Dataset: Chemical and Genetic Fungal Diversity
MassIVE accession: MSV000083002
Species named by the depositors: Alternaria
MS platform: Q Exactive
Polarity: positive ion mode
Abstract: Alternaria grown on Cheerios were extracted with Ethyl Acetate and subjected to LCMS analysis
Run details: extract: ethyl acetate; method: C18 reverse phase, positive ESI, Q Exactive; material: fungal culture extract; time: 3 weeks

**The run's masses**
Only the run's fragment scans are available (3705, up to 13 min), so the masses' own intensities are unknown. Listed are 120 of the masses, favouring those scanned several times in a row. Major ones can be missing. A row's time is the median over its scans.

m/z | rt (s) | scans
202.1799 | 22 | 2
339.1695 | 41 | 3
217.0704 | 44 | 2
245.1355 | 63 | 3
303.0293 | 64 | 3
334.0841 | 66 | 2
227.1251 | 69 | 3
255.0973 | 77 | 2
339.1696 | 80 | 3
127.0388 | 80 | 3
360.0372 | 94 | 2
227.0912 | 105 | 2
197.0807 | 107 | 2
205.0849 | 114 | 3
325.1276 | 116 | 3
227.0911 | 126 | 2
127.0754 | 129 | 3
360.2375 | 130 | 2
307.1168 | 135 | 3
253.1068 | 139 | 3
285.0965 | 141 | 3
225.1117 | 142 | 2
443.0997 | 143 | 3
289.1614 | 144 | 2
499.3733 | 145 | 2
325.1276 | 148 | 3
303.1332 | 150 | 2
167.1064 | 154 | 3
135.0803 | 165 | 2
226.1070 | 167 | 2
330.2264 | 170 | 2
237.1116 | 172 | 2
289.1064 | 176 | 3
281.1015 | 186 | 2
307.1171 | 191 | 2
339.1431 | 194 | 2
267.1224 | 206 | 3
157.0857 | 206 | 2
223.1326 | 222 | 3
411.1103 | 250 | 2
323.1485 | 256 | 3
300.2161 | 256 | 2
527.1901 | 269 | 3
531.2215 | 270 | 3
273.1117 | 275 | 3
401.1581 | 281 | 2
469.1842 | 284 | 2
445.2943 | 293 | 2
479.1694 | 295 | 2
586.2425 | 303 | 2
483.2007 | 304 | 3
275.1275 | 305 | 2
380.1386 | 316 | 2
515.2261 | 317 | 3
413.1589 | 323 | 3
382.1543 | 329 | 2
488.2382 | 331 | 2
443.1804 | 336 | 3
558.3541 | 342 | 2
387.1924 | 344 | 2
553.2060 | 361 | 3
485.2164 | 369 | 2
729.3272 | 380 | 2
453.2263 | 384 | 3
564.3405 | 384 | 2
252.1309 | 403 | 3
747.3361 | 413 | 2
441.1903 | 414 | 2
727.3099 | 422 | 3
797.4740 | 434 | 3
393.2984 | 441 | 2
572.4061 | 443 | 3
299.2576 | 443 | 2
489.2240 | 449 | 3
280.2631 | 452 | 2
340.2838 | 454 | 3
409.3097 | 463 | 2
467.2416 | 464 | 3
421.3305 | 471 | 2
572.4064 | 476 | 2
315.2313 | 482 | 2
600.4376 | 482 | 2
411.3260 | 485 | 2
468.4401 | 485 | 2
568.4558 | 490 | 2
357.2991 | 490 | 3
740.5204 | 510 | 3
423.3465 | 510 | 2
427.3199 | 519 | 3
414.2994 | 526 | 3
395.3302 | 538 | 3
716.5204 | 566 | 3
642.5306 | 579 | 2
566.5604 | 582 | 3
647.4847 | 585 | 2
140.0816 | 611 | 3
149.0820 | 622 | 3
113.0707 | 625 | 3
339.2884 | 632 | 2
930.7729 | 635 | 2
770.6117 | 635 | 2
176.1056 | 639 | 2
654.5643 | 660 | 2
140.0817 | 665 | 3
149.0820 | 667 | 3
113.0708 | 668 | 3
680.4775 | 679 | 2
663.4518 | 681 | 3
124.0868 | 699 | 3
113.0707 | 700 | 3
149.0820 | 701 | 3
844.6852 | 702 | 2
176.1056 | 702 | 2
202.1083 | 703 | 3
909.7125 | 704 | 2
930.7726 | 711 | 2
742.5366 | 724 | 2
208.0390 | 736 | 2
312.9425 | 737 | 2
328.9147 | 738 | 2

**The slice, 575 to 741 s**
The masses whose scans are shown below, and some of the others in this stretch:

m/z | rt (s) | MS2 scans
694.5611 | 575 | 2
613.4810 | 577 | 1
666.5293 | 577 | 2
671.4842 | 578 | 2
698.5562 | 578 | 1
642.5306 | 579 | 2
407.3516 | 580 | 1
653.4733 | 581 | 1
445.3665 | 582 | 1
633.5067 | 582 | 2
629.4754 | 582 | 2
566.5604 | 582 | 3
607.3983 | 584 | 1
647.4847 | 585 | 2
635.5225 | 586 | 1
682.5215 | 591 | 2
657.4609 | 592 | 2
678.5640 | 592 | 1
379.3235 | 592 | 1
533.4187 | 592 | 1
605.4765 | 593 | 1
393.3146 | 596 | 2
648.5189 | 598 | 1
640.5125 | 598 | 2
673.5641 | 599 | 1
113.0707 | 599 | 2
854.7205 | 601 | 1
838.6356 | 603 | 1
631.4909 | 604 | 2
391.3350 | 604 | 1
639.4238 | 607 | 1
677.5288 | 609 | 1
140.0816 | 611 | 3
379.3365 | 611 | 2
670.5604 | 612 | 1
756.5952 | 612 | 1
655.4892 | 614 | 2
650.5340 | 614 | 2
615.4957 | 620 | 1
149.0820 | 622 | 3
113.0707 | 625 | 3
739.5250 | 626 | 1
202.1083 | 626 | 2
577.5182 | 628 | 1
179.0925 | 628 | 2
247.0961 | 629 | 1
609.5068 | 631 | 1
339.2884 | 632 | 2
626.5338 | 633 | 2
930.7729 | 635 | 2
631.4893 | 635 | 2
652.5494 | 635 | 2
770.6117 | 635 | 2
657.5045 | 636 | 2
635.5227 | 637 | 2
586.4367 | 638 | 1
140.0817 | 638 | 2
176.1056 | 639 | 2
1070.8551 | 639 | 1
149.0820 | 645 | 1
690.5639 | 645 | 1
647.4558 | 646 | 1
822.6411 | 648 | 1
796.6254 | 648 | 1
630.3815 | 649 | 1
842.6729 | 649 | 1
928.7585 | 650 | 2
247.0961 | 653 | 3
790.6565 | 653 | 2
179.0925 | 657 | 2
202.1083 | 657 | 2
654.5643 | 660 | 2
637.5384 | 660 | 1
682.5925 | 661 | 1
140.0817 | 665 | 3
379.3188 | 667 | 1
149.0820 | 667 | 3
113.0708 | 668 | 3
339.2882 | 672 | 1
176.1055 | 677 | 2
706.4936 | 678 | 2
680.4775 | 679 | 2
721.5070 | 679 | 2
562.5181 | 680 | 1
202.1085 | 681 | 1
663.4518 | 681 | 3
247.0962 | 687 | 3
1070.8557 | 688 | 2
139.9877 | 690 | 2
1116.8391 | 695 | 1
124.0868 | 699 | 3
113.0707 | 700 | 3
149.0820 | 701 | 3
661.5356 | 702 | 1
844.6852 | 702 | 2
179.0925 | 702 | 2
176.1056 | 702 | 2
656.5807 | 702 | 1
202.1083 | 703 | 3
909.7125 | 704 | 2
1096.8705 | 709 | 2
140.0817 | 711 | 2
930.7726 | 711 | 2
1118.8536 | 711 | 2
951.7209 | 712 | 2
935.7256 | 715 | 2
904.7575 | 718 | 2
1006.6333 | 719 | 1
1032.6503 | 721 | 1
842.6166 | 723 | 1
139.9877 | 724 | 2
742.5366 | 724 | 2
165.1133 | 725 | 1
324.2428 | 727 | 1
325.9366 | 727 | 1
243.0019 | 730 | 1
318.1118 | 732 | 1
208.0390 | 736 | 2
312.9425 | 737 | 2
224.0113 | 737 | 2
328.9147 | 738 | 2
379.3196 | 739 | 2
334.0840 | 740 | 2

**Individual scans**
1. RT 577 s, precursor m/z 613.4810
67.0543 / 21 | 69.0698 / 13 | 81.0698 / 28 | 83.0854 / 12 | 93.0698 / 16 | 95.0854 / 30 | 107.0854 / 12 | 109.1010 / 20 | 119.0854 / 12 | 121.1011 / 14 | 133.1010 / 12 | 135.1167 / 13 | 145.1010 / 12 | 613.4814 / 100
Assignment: Likely formula C39H64O5 ([M+H]+, ion C39H65O5+). Class: Glycerolipids.
Annotated peaks:
m/z 67.0543 C5H7+
m/z 69.0698 C5H9+
m/z 81.0698 C6H9+
m/z 83.0854 C6H11+
m/z 93.0698 C7H9+
m/z 95.0854 C7H11+
m/z 107.0854 C8H11+
m/z 109.1010 C8H13+
m/z 119.0854 C9H11+
m/z 121.1011 C9H13+
m/z 133.1010 C10H13+
m/z 135.1167 C10H15+
m/z 145.1010 C11H13+
m/z 613.4814 C39H65O5+ precursor

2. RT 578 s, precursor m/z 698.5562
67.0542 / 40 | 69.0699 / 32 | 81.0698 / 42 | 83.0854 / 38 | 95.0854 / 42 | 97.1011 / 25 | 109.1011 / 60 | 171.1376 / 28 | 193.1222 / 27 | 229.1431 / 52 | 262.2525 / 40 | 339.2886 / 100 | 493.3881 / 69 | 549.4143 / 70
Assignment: Likely formula C40H75NO8 ([M+H]+, ion C40H76NO8+). A better scan would help confirm this.
Annotated peaks:
m/z 67.0542 C5H7+
m/z 69.0699 C5H9+
m/z 81.0698 C6H9+
m/z 83.0854 C6H11+
m/z 95.0854 C7H11+
m/z 97.1011 C7H13+
m/z 109.1011 C8H13+
m/z 171.1376 C10H19O2+
m/z 193.1222 C12H17O2+
m/z 229.1431 C12H21O4+
m/z 262.2525 C18H32N+
m/z 339.2886 C21H39O3+
m/z 493.3881 C30H53O5+

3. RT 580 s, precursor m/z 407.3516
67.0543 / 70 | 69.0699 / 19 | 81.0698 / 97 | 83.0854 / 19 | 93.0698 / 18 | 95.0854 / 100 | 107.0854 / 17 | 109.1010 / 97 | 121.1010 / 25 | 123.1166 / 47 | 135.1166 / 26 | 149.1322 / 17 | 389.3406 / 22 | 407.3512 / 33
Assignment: The ion is C26H47O3+.
Annotated peaks:
m/z 67.0543 C5H7+
m/z 69.0699 C5H9+
m/z 81.0698 C6H9+
m/z 83.0854 C6H11+
m/z 93.0698 C7H9+
m/z 95.0854 C7H11+
m/z 107.0854 C8H11+
m/z 109.1010 C8H13+
m/z 121.1010 C9H13+
m/z 123.1166 C9H15+
m/z 135.1166 C10H15+
m/z 149.1322 C11H17+
m/z 389.3406 C26H45O2+ (H2O lost)
m/z 407.3512 C26H47O3+ precursor

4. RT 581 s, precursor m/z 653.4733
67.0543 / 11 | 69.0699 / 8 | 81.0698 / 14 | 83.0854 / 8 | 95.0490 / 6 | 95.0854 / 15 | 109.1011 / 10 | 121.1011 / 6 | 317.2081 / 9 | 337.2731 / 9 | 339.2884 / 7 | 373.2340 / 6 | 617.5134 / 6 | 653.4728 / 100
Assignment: Tentative composition C39H66NaO6+.
Annotated peaks:
m/z 67.0543 C5H7+
m/z 69.0699 C5H9+
m/z 81.0698 C6H9+
m/z 83.0854 C6H11+
m/z 95.0490 C6H7O+
m/z 95.0854 C7H11+
m/z 109.1011 C8H13+
m/z 121.1011 C9H13+
m/z 317.2081 C18H30NaO3+
m/z 337.2731 C21H37O3+
m/z 339.2884 C21H39O3+
m/z 373.2340 C21H34NaO4+
m/z 653.4728 C39H66NaO6+ precursor

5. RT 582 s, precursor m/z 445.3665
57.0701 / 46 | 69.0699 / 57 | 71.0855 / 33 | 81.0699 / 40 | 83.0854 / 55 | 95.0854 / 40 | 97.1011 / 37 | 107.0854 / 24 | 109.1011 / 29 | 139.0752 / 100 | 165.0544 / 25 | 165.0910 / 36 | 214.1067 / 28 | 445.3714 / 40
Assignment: The ion is C29H49O3+.
Annotated peaks:
m/z 57.0701 C4H9+
m/z 69.0699 C5H9+
m/z 71.0855 C5H11+
m/z 81.0699 C6H9+
m/z 83.0854 C6H11+
m/z 95.0854 C7H11+
m/z 97.1011 C7H13+
m/z 107.0854 C8H11+
m/z 109.1011 C8H13+
m/z 139.0752 C8H11O2+
m/z 165.0544 C9H9O3+
m/z 165.0910 C10H13O2+
m/z 445.3714 C29H49O3+ precursor

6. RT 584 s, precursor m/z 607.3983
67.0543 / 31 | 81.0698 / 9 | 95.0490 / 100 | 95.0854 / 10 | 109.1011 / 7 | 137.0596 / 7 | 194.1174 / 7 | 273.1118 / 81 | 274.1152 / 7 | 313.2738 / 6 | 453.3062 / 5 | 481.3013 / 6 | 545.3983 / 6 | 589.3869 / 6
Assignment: Tentative composition C38H55O6+.
Annotated peaks:
m/z 67.0543 C5H7+
m/z 81.0698 C6H9+
m/z 95.0490 C6H7O+
m/z 95.0854 C7H11+
m/z 109.1011 C8H13+
m/z 137.0596 C8H9O2+
m/z 273.1118 C16H17O4+
m/z 313.2738 C19H37O3+
m/z 545.3983 C37H53O3+ (CH2O3 lost)
m/z 589.3869 C38H53O5+ (H2O lost)

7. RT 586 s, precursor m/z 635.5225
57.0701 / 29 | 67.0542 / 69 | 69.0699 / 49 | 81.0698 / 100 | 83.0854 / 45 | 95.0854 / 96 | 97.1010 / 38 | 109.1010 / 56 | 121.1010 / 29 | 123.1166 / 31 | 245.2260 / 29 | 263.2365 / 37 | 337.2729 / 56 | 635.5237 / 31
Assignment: The ion is C39H71O6+. Another ion of the same compound would help confirm this.
Annotated peaks:
m/z 57.0701 C4H9+
m/z 67.0542 C5H7+
m/z 69.0699 C5H9+
m/z 81.0698 C6H9+
m/z 83.0854 C6H11+
m/z 95.0854 C7H11+
m/z 97.1010 C7H13+
m/z 109.1010 C8H13+
m/z 121.1010 C9H13+
m/z 123.1166 C9H15+
m/z 245.2260 C18H29+
m/z 263.2365 C18H31O+
m/z 337.2729 C21H37O3+
m/z 635.5237 C39H71O6+ precursor

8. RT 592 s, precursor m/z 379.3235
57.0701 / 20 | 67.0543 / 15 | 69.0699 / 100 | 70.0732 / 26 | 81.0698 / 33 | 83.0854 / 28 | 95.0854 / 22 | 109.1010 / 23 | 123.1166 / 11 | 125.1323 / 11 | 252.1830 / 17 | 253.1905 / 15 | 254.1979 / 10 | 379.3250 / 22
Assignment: Small ions: 125.1323 C9H17+, 123.1166 C9H15+, 109.1010 C8H13+, 95.0854 C7H11+, 83.0854 C6H11+, 81.0698 C6H9+, 69.0699 C5H9+, 67.0543 C5H7+, 57.0701 C4H9+.

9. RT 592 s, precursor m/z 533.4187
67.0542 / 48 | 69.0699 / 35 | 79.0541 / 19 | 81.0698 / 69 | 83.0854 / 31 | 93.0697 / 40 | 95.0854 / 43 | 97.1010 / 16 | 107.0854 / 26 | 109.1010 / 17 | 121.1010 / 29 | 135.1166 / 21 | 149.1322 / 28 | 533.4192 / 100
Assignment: The ion is C33H57O5+.
Annotated peaks:
m/z 67.0542 C5H7+
m/z 69.0699 C5H9+
m/z 79.0541 C6H7+
m/z 81.0698 C6H9+
m/z 83.0854 C6H11+
m/z 93.0697 C7H9+
m/z 95.0854 C7H11+
m/z 97.1010 C7H13+
m/z 107.0854 C8H11+
m/z 109.1010 C8H13+
m/z 121.1010 C9H13+
m/z 135.1166 C10H15+
m/z 149.1322 C11H17+
m/z 533.4192 C33H57O5+ precursor

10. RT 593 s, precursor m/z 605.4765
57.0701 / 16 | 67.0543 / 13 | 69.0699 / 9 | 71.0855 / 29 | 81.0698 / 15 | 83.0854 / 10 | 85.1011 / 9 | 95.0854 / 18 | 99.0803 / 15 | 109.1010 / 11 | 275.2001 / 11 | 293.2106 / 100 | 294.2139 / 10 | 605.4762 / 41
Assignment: Tentative composition C37H65O6+.
Annotated peaks:
m/z 57.0701 C4H9+
m/z 67.0543 C5H7+
m/z 69.0699 C5H9+
m/z 71.0855 C5H11+
m/z 81.0698 C6H9+
m/z 83.0854 C6H11+
m/z 85.1011 C6H13+
m/z 95.0854 C7H11+
m/z 99.0803 C6H11O+
m/z 109.1010 C8H13+
m/z 275.2001 C18H27O2+
m/z 293.2106 C18H29O3+
m/z 605.4762 C37H65O6+ precursor

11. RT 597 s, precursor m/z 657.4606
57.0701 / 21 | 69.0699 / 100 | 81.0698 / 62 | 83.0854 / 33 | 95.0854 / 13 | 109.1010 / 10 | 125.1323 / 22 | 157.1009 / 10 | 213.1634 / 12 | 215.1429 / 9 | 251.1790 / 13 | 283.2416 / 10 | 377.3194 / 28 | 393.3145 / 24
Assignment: Small ions: 157.1009 C12H13+, 125.1323 C9H17+, 109.1010 C8H13+, 95.0854 C7H11+, 83.0854 C6H11+, 81.0698 C6H9+, 69.0699 C5H9+, 57.0701 C4H9+. Formula candidates: C42H61N2O4+ 0.13.

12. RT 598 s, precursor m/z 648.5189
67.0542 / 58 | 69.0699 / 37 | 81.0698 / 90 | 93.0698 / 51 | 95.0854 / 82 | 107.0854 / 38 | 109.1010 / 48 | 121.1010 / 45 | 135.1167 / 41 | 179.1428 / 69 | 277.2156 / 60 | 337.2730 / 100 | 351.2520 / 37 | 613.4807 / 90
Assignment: The ion is C39H70NO6+.
Annotated peaks:
m/z 67.0542 C5H7+
m/z 69.0699 C5H9+
m/z 81.0698 C6H9+
m/z 93.0698 C7H9+
m/z 95.0854 C7H11+
m/z 107.0854 C8H11+
m/z 109.1010 C8H13+
m/z 121.1010 C9H13+
m/z 135.1167 C10H15+
m/z 179.1428 C12H19O+
m/z 277.2156 C18H29O2+
m/z 337.2730 C21H37O3+
m/z 351.2520 C21H35O4+
m/z 613.4807 C39H65O5+ (H2O + NH3 lost)

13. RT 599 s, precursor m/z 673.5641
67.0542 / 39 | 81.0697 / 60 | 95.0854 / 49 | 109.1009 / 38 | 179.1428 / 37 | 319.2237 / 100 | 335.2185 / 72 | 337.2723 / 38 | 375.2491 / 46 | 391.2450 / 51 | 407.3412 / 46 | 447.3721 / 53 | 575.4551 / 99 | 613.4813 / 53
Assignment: Small ions: 109.1009 C8H13+, 95.0854 C7H11+, 81.0697 C6H9+, 67.0542 C5H7+.

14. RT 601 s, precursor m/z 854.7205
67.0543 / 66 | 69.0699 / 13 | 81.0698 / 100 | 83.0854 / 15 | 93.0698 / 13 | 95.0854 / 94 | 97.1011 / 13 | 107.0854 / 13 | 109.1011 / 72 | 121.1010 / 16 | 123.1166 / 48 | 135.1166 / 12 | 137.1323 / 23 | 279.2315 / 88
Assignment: Level 4: C54H92O6 | [M+NH4]+.
Annotated peaks:
m/z 67.0543 C5H7+
m/z 69.0699 C5H9+
m/z 81.0698 C6H9+
m/z 83.0854 C6H11+
m/z 93.0698 C7H9+
m/z 95.0854 C7H11+
m/z 97.1011 C7H13+
m/z 107.0854 C8H11+
m/z 109.1011 C8H13+
m/z 121.1010 C9H13+
m/z 123.1166 C9H15+
m/z 135.1166 C10H15+
m/z 137.1323 C10H17+
m/z 279.2315 C18H31O2+

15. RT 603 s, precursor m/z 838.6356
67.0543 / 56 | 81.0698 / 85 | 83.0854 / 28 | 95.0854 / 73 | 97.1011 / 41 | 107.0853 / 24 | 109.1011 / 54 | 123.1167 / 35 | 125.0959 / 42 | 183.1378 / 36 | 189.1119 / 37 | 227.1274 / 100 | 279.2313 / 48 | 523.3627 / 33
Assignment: Small ions: 125.0959 C8H13O+, 123.1167 C9H15+, 109.1011 C8H13+, 107.0853 C8H11+, 97.1011 C7H13+, 95.0854 C7H11+, 83.0854 C6H11+, 81.0698 C6H9+, 67.0543 C5H7+.

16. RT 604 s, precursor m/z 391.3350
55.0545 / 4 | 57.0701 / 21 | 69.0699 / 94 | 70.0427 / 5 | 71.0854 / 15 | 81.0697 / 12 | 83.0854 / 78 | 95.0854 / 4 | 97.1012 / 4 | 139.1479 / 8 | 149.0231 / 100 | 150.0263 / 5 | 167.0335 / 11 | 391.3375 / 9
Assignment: Tentative composition C29H43+.
Annotated peaks:
m/z 57.0701 C4H9+
m/z 69.0699 C5H9+
m/z 71.0854 C5H11+
m/z 81.0697 C6H9+
m/z 83.0854 C6H11+
m/z 95.0854 C7H11+
m/z 97.1012 C7H13+
m/z 139.1479 C10H19+
m/z 391.3375 C29H43+ precursor
Candidates for C29H42 [M+H]+, with the chance of each:
CCC(C=CC(C)C1CCC2C3=C(CCC21C)C1(C)CC=CC=C1C=C3)C(C)C: 0.10
none of these: 0.90

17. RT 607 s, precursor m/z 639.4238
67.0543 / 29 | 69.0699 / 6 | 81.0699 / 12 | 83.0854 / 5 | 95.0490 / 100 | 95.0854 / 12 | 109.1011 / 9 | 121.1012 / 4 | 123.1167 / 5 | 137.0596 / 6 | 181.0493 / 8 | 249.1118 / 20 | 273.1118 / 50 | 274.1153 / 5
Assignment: Formula candidates: C39H59O7+ 0.79. The first would be C39H58O7 as [M+H]+. Under C39H59O7+: fragment formulas: 273.1118 C16H17O4+, 249.1118 C14H17O4+, 181.0493 C9H9O4+, 137.0596 C8H9O2+, 123.1167 C9H15+, 121.1012 C9H13+, 109.1011 C8H13+, 95.0854 C7H11+, 95.0490 C6H7O+, 83.0854 C6H11+, 81.0699 C6H9+, 69.0699 C5H9+, 67.0543 C5H7+.

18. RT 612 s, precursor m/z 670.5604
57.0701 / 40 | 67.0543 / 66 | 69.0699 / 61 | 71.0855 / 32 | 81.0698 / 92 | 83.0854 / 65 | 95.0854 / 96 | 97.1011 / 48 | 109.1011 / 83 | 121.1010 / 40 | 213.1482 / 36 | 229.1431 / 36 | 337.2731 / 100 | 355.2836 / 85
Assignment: The ion is C39H76NO7+.
Annotated peaks:
m/z 57.0701 C4H9+
m/z 67.0543 C5H7+
m/z 69.0699 C5H9+
m/z 71.0855 C5H11+
m/z 81.0698 C6H9+
m/z 83.0854 C6H11+
m/z 95.0854 C7H11+
m/z 97.1011 C7H13+
m/z 109.1011 C8H13+
m/z 121.1010 C9H13+
m/z 213.1482 C12H21O3+
m/z 229.1431 C12H21O4+
m/z 337.2731 C21H37O3+
m/z 355.2836 C21H39O4+

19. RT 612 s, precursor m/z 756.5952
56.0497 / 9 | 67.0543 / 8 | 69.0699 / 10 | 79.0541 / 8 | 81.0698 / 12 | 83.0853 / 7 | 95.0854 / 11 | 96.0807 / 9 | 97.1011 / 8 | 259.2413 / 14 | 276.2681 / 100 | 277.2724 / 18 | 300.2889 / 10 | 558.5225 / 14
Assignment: Likely formula C43H81NO9 ([M+H]+, ion C43H82NO9+). Class: Sphingolipids.
Annotated peaks:
m/z 56.0497 C3H6N+
m/z 67.0543 C5H7+
m/z 69.0699 C5H9+
m/z 79.0541 C6H7+
m/z 81.0698 C6H9+
m/z 83.0853 C6H11+
m/z 95.0854 C7H11+
m/z 96.0807 C6H10N+
m/z 97.1011 C7H13+
m/z 259.2413 C19H31+
m/z 276.2681 C19H34N+
m/z 300.2889 C18H38NO2+
m/z 558.5225 C37H68NO2+

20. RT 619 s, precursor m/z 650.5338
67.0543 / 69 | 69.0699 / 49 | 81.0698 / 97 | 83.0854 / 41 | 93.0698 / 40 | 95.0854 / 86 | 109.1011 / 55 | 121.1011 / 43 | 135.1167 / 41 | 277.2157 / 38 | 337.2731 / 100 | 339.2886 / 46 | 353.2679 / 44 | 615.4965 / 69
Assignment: Likely formula C39H68O6 ([M+NH4]+, ion C39H72NO6+). Class: Glycerolipids.
Annotated peaks:
m/z 67.0543 C5H7+
m/z 69.0699 C5H9+
m/z 81.0698 C6H9+
m/z 83.0854 C6H11+
m/z 93.0698 C7H9+
m/z 95.0854 C7H11+
m/z 109.1011 C8H13+
m/z 121.1011 C9H13+
m/z 135.1167 C10H15+
m/z 277.2157 C18H29O2+
m/z 337.2731 C21H37O3+
m/z 339.2886 C21H39O3+
m/z 353.2679 C21H37O4+
m/z 615.4965 C39H67O5+ (H2O + NH3 lost)

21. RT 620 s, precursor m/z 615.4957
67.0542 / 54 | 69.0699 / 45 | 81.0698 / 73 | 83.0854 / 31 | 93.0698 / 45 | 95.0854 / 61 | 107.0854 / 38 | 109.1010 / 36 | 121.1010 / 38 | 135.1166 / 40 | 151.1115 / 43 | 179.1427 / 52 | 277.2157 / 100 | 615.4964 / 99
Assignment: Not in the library, but it fragments like DG 36:6 offset by +2.0157 = +H2. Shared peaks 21, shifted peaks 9. Formula C39H66O5, [M+H]+. Treat the relationship as a lead only.
Annotated peaks:
m/z 67.0542 C5H7+
m/z 69.0699 C5H9+
m/z 81.0698 C6H9+
m/z 83.0854 C6H11+
m/z 93.0698 C7H9+
m/z 95.0854 C7H11+
m/z 107.0854 C8H11+
m/z 109.1010 C8H13+
m/z 121.1010 C9H13+
m/z 135.1166 C10H15+
m/z 179.1427 C12H19O+
m/z 615.4964 C39H67O5+ precursor

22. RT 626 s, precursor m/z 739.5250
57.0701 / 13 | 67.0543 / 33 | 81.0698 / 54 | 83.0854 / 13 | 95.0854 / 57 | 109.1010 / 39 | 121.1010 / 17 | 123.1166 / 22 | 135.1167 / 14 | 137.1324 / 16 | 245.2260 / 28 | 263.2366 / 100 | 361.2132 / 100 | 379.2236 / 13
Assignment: Tentative composition C42H76O8P+.
Annotated peaks:
m/z 57.0701 C4H9+
m/z 67.0543 C5H7+
m/z 81.0698 C6H9+
m/z 83.0854 C6H11+
m/z 95.0854 C7H11+
m/z 109.1010 C8H13+
m/z 121.1010 C9H13+
m/z 123.1166 C9H15+
m/z 135.1167 C10H15+
m/z 137.1324 C10H17+
m/z 245.2260 C18H29+
m/z 263.2366 C18H31O+
m/z 361.2132 C18H34O5P+
m/z 379.2236 C18H36O6P+

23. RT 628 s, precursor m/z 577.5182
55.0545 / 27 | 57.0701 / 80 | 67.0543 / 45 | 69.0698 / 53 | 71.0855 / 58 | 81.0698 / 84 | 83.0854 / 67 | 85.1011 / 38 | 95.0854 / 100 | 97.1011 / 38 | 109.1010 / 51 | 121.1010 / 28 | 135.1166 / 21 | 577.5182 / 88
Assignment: The ion is C37H69O4+. Class: Glycerolipids.
Annotated peaks:
m/z 55.0545 C4H7+
m/z 57.0701 C4H9+
m/z 67.0543 C5H7+
m/z 69.0698 C5H9+
m/z 71.0855 C5H11+
m/z 81.0698 C6H9+
m/z 83.0854 C6H11+
m/z 85.1011 C6H13+
m/z 95.0854 C7H11+
m/z 97.1011 C7H13+
m/z 109.1010 C8H13+
m/z 121.1010 C9H13+
m/z 135.1166 C10H15+
m/z 577.5182 C37H69O4+ precursor

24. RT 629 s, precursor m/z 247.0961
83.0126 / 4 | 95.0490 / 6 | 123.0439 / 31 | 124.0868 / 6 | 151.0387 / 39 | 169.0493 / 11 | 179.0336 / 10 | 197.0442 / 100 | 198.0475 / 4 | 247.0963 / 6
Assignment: The ion is C14H15O4+. Much of the strong signal is not assigned to this ion.

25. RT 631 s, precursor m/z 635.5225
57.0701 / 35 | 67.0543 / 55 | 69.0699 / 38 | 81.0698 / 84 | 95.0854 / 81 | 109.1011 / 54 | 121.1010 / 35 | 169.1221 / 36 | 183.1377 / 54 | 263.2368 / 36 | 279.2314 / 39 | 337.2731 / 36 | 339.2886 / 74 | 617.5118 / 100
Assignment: Tentative composition C39H71O6+.
Annotated peaks:
m/z 57.0701 C4H9+
m/z 67.0543 C5H7+
m/z 69.0699 C5H9+
m/z 81.0698 C6H9+
m/z 95.0854 C7H11+
m/z 109.1011 C8H13+
m/z 121.1010 C9H13+
m/z 169.1221 C10H17O2+
m/z 183.1377 C11H19O2+
m/z 263.2368 C18H31O+
m/z 279.2314 C18H31O2+
m/z 337.2731 C21H37O3+
m/z 339.2886 C21H39O3+
m/z 617.5118 C39H69O5+ (H2O lost)

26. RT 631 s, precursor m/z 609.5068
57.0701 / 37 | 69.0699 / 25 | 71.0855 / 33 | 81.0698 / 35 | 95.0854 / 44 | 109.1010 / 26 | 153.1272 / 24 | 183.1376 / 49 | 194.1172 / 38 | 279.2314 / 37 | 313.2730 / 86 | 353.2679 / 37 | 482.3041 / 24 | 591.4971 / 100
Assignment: Likely formula C37H68O6 ([M+H]+, ion C37H69O6+).
Annotated peaks:
m/z 57.0701 C4H9+
m/z 69.0699 C5H9+
m/z 71.0855 C5H11+
m/z 81.0698 C6H9+
m/z 95.0854 C7H11+
m/z 109.1010 C8H13+
m/z 153.1272 C10H17O+
m/z 183.1376 C11H19O2+
m/z 279.2314 C18H31O2+
m/z 313.2730 C19H37O3+
m/z 353.2679 C21H37O4+
m/z 591.4971 C37H67O5+ (H2O lost)

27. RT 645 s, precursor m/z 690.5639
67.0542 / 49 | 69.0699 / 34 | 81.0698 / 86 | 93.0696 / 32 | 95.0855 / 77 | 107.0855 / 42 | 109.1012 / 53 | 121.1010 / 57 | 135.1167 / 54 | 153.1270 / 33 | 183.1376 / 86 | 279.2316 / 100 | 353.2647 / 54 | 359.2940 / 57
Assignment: Small ions: 153.1270 C10H17O+, 135.1167 C10H15+, 121.1010 C9H13+, 109.1012 C8H13+, 107.0855 C8H11+, 95.0855 C7H11+, 93.0696 C7H9+, 81.0698 C6H9+, 69.0699 C5H9+, 67.0542 C5H7+. Formula candidates: C42H76NO6+ 0.41.

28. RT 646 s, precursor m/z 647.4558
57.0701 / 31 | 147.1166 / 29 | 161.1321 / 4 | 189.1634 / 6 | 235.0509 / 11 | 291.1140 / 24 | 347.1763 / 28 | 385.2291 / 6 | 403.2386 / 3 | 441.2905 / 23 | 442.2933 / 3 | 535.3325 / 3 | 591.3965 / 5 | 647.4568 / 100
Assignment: Likely formula C42H63O3P ([M+H]+, ion C42H64O3P+). Class: Benzene and substituted derivatives.
Annotated peaks:
m/z 57.0701 C4H9+
m/z 147.1166 C11H15+
m/z 161.1321 C12H17+
m/z 189.1634 C14H21+
m/z 235.0509 C12H12O3P+
m/z 291.1140 C16H20O3P+
m/z 347.1763 C20H28O3P+
m/z 403.2386 C24H36O3P+
m/z 535.3325 C34H48O3P+
m/z 591.3965 C38H56O3P+ (C4H8 lost)
m/z 647.4568 C42H64O3P+ precursor

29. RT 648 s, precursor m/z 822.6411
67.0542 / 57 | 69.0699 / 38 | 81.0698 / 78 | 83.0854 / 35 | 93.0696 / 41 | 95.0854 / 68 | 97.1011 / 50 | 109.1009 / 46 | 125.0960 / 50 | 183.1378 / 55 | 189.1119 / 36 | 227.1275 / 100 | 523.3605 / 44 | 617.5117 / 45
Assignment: Small ions: 125.0960 C8H13O+, 109.1009 C8H13+, 97.1011 C7H13+, 95.0854 C7H11+, 93.0696 C7H9+, 83.0854 C6H11+, 81.0698 C6H9+, 69.0699 C5H9+, 67.0542 C5H7+.

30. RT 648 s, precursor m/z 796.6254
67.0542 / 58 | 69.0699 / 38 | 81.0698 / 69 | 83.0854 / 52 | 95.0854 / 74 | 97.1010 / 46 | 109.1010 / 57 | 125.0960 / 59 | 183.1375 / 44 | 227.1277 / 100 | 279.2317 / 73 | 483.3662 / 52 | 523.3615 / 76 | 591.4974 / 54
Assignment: Small ions: 125.0960 C8H13O+, 109.1010 C8H13+, 97.1010 C7H13+, 95.0854 C7H11+, 83.0854 C6H11+, 81.0698 C6H9+, 69.0699 C5H9+, 67.0542 C5H7+.

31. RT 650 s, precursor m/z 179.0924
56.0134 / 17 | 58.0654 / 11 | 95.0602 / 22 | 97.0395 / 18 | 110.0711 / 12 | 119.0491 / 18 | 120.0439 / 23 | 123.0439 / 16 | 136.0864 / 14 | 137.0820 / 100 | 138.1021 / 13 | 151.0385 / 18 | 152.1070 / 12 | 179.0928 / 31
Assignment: Likely formula C8H10N4O ([M+H]+, ion C8H11N4O+).
Annotated peaks:
m/z 56.0134 C2H2NO+
m/z 58.0654 C3H8N+
m/z 95.0602 C5H7N2+ (C3H4N2O lost)
m/z 97.0395 C4H5N2O+ (C4H6N2 lost)
m/z 110.0711 C5H8N3+ (C3H3NO lost)
m/z 120.0439 C7H6NO+ (CH5N3 lost)
m/z 136.0864 C7H10N3+ (HNCO lost)
m/z 137.0820 C6H9N4+ (C2H2O lost)
m/z 179.0928 C8H11N4O+ precursor

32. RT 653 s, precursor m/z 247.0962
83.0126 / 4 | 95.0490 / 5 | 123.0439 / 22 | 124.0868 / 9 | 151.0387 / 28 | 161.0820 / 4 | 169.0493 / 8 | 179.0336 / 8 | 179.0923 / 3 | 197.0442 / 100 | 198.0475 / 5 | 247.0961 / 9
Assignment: The ion is C14H15O4+. Much of the strong signal is not assigned to this ion.

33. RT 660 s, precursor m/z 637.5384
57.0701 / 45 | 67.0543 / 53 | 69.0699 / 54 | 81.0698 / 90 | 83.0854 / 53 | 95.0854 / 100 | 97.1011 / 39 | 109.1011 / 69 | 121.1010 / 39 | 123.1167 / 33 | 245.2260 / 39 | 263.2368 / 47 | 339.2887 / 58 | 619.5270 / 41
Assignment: Tentative composition C39H73O6+.
Annotated peaks:
m/z 57.0701 C4H9+
m/z 67.0543 C5H7+
m/z 69.0699 C5H9+
m/z 81.0698 C6H9+
m/z 83.0854 C6H11+
m/z 95.0854 C7H11+
m/z 97.1011 C7H13+
m/z 109.1011 C8H13+
m/z 121.1010 C9H13+
m/z 123.1167 C9H15+
m/z 245.2260 C18H29+
m/z 263.2368 C18H31O+
m/z 339.2887 C21H39O3+
m/z 619.5270 C39H71O5+ (H2O lost)

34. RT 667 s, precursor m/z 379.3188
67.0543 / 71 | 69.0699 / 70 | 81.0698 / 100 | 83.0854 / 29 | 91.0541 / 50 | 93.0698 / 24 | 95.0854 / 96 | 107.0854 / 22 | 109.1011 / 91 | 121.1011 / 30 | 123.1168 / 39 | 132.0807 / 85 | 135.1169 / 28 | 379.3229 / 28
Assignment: A weak lead: FA 24:3;O, C24H42O3, [M+H]+.
Annotated peaks:
m/z 67.0543 C5H7+
m/z 69.0699 C5H9+
m/z 81.0698 C6H9+
m/z 83.0854 C6H11+
m/z 91.0541 C7H7+
m/z 93.0698 C7H9+
m/z 95.0854 C7H11+
m/z 107.0854 C8H11+
m/z 109.1011 C8H13+
m/z 121.1011 C9H13+
m/z 123.1168 C9H15+
m/z 135.1169 C10H15+
m/z 379.3229 C24H43O3+ precursor

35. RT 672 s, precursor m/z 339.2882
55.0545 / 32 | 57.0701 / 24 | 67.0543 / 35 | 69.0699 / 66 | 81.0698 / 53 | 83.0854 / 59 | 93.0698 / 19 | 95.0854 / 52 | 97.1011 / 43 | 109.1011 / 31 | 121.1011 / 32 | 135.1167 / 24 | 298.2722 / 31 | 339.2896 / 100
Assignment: Likely formula C21H40O4 ([M+H-H2O]+, ion C21H39O3+).
Annotated peaks:
m/z 55.0545 C4H7+
m/z 57.0701 C4H9+
m/z 67.0543 C5H7+
m/z 69.0699 C5H9+
m/z 81.0698 C6H9+
m/z 83.0854 C6H11+
m/z 93.0698 C7H9+
m/z 95.0854 C7H11+
m/z 97.1011 C7H13+
m/z 109.1011 C8H13+
m/z 121.1011 C9H13+
m/z 135.1167 C10H15+
m/z 339.2896 C21H39O3+ precursor

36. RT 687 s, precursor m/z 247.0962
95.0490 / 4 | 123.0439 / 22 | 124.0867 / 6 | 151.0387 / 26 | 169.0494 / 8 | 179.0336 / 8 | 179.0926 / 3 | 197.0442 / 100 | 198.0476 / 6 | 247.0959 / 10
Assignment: The ion is C14H15O4+. Much of the strong signal is not assigned to this ion.

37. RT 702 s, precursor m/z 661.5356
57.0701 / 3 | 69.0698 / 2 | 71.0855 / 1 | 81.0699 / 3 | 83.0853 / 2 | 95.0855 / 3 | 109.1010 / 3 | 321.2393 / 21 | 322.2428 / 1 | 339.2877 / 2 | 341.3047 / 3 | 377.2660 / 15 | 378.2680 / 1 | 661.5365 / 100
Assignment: Tentative composition C39H74NaO6+.
Annotated peaks:
m/z 57.0701 C4H9+
m/z 69.0698 C5H9+
m/z 71.0855 C5H11+
m/z 81.0699 C6H9+
m/z 83.0853 C6H11+
m/z 95.0855 C7H11+
m/z 109.1010 C8H13+
m/z 321.2393 C18H34NaO3+
m/z 339.2877 C19H40NaO3+
m/z 341.3047 C21H41O3+
m/z 377.2660 C21H38NaO4+
m/z 661.5365 C39H74NaO6+ precursor

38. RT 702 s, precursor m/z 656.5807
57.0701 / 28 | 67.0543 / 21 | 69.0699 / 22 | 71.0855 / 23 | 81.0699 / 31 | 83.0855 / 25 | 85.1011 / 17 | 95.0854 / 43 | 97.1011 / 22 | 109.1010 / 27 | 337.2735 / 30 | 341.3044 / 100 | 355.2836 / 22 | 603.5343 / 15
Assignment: Tentative composition C39H78NO6+.
Annotated peaks:
m/z 57.0701 C4H9+
m/z 67.0543 C5H7+
m/z 69.0699 C5H9+
m/z 71.0855 C5H11+
m/z 81.0699 C6H9+
m/z 83.0855 C6H11+
m/z 85.1011 C6H13+
m/z 95.0854 C7H11+
m/z 97.1011 C7H13+
m/z 109.1010 C8H13+
m/z 337.2735 C21H37O3+
m/z 341.3044 C21H41O3+
m/z 355.2836 C21H39O4+
m/z 603.5343 C39H71O4+ (2 H2O + NH3 lost)

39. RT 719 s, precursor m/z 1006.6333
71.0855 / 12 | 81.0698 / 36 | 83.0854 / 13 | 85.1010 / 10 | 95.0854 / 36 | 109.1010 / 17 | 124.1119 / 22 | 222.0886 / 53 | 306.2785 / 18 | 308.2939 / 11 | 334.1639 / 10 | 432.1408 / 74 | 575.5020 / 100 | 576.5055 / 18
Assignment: Small ions: 124.1119 C8H14N+, 109.1010 C8H13+, 95.0854 C7H11+, 85.1010 C6H13+, 83.0854 C6H11+, 81.0698 C6H9+, 71.0855 C5H11+.

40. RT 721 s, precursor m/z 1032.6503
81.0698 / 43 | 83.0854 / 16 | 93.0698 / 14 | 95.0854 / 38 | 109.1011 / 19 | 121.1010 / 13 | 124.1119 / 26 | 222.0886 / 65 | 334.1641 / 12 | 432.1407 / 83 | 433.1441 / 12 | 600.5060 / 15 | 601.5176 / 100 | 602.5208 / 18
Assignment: Small ions: 124.1119 C8H14N+, 121.1010 C9H13+, 109.1011 C8H13+, 95.0854 C7H11+, 93.0698 C7H9+, 83.0854 C6H11+, 81.0698 C6H9+.

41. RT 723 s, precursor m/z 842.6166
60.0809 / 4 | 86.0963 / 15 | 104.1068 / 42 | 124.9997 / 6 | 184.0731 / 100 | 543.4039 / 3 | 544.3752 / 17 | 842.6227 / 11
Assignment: Small ions: 104.1068 C5H14NO+, 86.0963 C5H12N+. Commonly read as 104.1068 (choline), though other structures fit.

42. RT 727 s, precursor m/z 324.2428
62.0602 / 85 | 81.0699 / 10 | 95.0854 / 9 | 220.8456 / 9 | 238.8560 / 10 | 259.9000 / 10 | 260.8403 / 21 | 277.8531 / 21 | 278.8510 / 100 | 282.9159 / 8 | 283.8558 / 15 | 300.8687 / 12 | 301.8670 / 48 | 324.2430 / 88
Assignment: Tentative composition C21H30N3+. Much of the strong signal is not assigned to this ion.

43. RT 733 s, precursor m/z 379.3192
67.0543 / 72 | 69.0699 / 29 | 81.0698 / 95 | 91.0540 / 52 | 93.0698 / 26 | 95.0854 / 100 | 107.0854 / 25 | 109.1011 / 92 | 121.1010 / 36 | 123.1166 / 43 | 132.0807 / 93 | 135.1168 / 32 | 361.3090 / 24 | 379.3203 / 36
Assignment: A weak lead: FA 24:3;O, C24H42O3, [M+H]+.
Annotated peaks:
m/z 67.0543 C5H7+
m/z 69.0699 C5H9+
m/z 81.0698 C6H9+
m/z 91.0540 C7H7+
m/z 93.0698 C7H9+
m/z 95.0854 C7H11+
m/z 107.0854 C8H11+
m/z 109.1011 C8H13+
m/z 121.1010 C9H13+
m/z 123.1166 C9H15+
m/z 135.1168 C10H15+
m/z 361.3090 C24H41O2+ (H2O lost)
m/z 379.3203 C24H43O3+ precursor

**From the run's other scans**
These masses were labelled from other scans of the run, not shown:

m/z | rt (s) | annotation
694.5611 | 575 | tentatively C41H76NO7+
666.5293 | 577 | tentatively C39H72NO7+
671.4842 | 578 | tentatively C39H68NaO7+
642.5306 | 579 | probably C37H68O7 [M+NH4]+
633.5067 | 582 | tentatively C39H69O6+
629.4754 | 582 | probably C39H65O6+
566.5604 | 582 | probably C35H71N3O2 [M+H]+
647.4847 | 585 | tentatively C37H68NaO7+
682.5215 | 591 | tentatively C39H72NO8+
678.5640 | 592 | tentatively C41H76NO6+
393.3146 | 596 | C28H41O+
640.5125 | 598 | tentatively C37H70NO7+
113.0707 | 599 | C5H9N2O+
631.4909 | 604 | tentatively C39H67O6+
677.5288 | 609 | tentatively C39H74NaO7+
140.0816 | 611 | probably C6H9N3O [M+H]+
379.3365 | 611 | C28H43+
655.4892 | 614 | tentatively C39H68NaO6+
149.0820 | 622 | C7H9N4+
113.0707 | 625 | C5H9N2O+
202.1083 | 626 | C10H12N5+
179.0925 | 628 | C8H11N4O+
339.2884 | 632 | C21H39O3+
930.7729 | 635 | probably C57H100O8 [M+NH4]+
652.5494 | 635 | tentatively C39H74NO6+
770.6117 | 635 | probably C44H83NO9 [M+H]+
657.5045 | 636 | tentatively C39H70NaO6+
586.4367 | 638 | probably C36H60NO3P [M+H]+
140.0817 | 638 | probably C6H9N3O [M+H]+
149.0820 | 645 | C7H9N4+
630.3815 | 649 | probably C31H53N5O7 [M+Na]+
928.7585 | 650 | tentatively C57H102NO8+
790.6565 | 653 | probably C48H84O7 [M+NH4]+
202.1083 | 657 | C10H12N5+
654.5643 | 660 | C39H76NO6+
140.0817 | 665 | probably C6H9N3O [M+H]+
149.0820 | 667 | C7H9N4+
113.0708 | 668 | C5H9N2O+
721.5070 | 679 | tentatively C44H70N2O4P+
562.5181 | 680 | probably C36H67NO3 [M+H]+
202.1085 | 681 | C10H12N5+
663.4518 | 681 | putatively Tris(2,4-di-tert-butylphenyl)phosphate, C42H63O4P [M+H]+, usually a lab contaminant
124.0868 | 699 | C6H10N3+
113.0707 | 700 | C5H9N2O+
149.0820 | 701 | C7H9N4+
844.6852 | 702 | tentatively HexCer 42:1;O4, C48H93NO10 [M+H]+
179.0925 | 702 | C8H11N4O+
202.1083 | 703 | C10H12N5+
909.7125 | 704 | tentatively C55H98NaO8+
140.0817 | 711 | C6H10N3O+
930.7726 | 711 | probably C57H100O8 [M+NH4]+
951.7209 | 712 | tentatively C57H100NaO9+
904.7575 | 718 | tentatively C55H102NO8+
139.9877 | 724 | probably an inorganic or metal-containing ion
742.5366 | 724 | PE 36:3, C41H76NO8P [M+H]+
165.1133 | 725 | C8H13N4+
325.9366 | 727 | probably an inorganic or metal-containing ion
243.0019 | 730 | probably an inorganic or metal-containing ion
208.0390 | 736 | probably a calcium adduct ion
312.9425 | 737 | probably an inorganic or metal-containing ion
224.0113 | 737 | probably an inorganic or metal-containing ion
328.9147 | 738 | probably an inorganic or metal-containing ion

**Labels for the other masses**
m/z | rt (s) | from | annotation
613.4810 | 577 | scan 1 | probably C39H64O5 [M+H]+
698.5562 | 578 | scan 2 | probably C40H75NO8 [M+H]+
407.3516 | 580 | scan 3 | C26H47O3+
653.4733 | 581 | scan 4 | tentatively C39H66NaO6+
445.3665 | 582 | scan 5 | C29H49O3+
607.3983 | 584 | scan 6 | tentatively C38H55O6+
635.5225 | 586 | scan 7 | probably C39H71O6+
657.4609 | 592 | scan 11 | unknown
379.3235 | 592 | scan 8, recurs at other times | unknown (perhaps background, or a peak's tail)
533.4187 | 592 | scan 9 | C33H57O5+
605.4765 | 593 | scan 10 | tentatively C37H65O6+
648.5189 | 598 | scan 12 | C39H70NO6+
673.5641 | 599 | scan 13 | unknown
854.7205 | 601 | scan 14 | probably C54H92O6 [M+NH4]+
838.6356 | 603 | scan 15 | unknown
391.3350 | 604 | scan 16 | tentatively C29H43+
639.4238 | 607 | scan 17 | unknown
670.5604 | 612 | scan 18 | C39H76NO7+
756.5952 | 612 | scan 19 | probably C43H81NO9 [M+H]+
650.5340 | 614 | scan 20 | probably C39H68O6 [M+NH4]+
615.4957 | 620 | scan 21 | probably C39H66O5 [M+H]+
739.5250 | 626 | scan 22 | tentatively C42H76O8P+
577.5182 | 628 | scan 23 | C37H69O4+
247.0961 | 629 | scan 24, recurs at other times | probably C14H15O4+ (the spectrum may be mixed) (perhaps background, or a peak's tail)
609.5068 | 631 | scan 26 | probably C37H68O6 [M+H]+
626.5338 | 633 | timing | probably [M+NH4]+ of the molecule that gives 609.5068 (C37H68O6)
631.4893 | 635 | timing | probably [M+Na]+ of the molecule that gives 609.5068 (C37H68O6)
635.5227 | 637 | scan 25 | tentatively C39H71O6+
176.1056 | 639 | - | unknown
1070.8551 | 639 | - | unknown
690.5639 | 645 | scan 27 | unknown
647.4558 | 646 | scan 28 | probably C42H63O3P [M+H]+
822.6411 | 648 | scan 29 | unknown
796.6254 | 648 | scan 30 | unknown
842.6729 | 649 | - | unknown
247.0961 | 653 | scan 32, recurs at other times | probably C14H15O4+ (the spectrum may be mixed) (perhaps background, or a peak's tail)
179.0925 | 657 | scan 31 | probably C8H10N4O [M+H]+
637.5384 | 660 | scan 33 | tentatively C39H73O6+
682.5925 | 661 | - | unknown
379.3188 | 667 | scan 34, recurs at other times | tentatively FA 24:3;O, C24H42O3 [M+H]+ (perhaps background, or a peak's tail)
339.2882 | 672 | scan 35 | probably C21H40O4 [M+H-H2O]+
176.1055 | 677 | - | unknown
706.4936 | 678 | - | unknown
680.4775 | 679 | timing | probably [M+NH4]+ of the molecule that gives 663.4518 (putatively Tris(2,4-di-tert-butylphenyl)phosphate), usually a lab contaminant
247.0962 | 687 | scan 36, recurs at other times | probably C14H15O4+ (the spectrum may be mixed) (perhaps background, or a peak's tail)
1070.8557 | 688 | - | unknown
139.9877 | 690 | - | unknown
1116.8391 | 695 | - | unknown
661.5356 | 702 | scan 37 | tentatively C39H74NaO6+
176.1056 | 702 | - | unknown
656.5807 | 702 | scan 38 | tentatively C39H78NO6+
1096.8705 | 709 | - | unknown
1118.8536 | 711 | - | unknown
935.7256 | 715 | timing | probably [M+Na]+ of the molecule that gives 930.7726 (C57H100O8)
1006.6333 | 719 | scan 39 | unknown
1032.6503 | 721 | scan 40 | unknown
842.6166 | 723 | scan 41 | unknown
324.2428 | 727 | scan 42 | tentatively C21H30N3+ (the spectrum may be mixed)
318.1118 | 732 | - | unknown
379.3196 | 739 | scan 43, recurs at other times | tentatively FA 24:3;O, C24H42O3 [M+H]+ (perhaps background, or a peak's tail)
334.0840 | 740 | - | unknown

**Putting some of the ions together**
- At 631 s, 3 masses probably come from one molecule, C37H68O6: 609.5068 [M+H]+, 631.4893 [M+Na]+ and 626.5338 [M+NH4]+.
- At 681 s, 2 masses probably come from one molecule, putatively Tris(2,4-di-tert-butylphenyl)phosphate (C42H63O4P), usually a lab contaminant: 663.4518 [M+H]+ and 680.4775 [M+NH4]+.
- At 711 s, 2 masses probably come from one molecule, C57H100O8: 930.7726 [M+NH4]+ and 935.7256 [M+Na]+.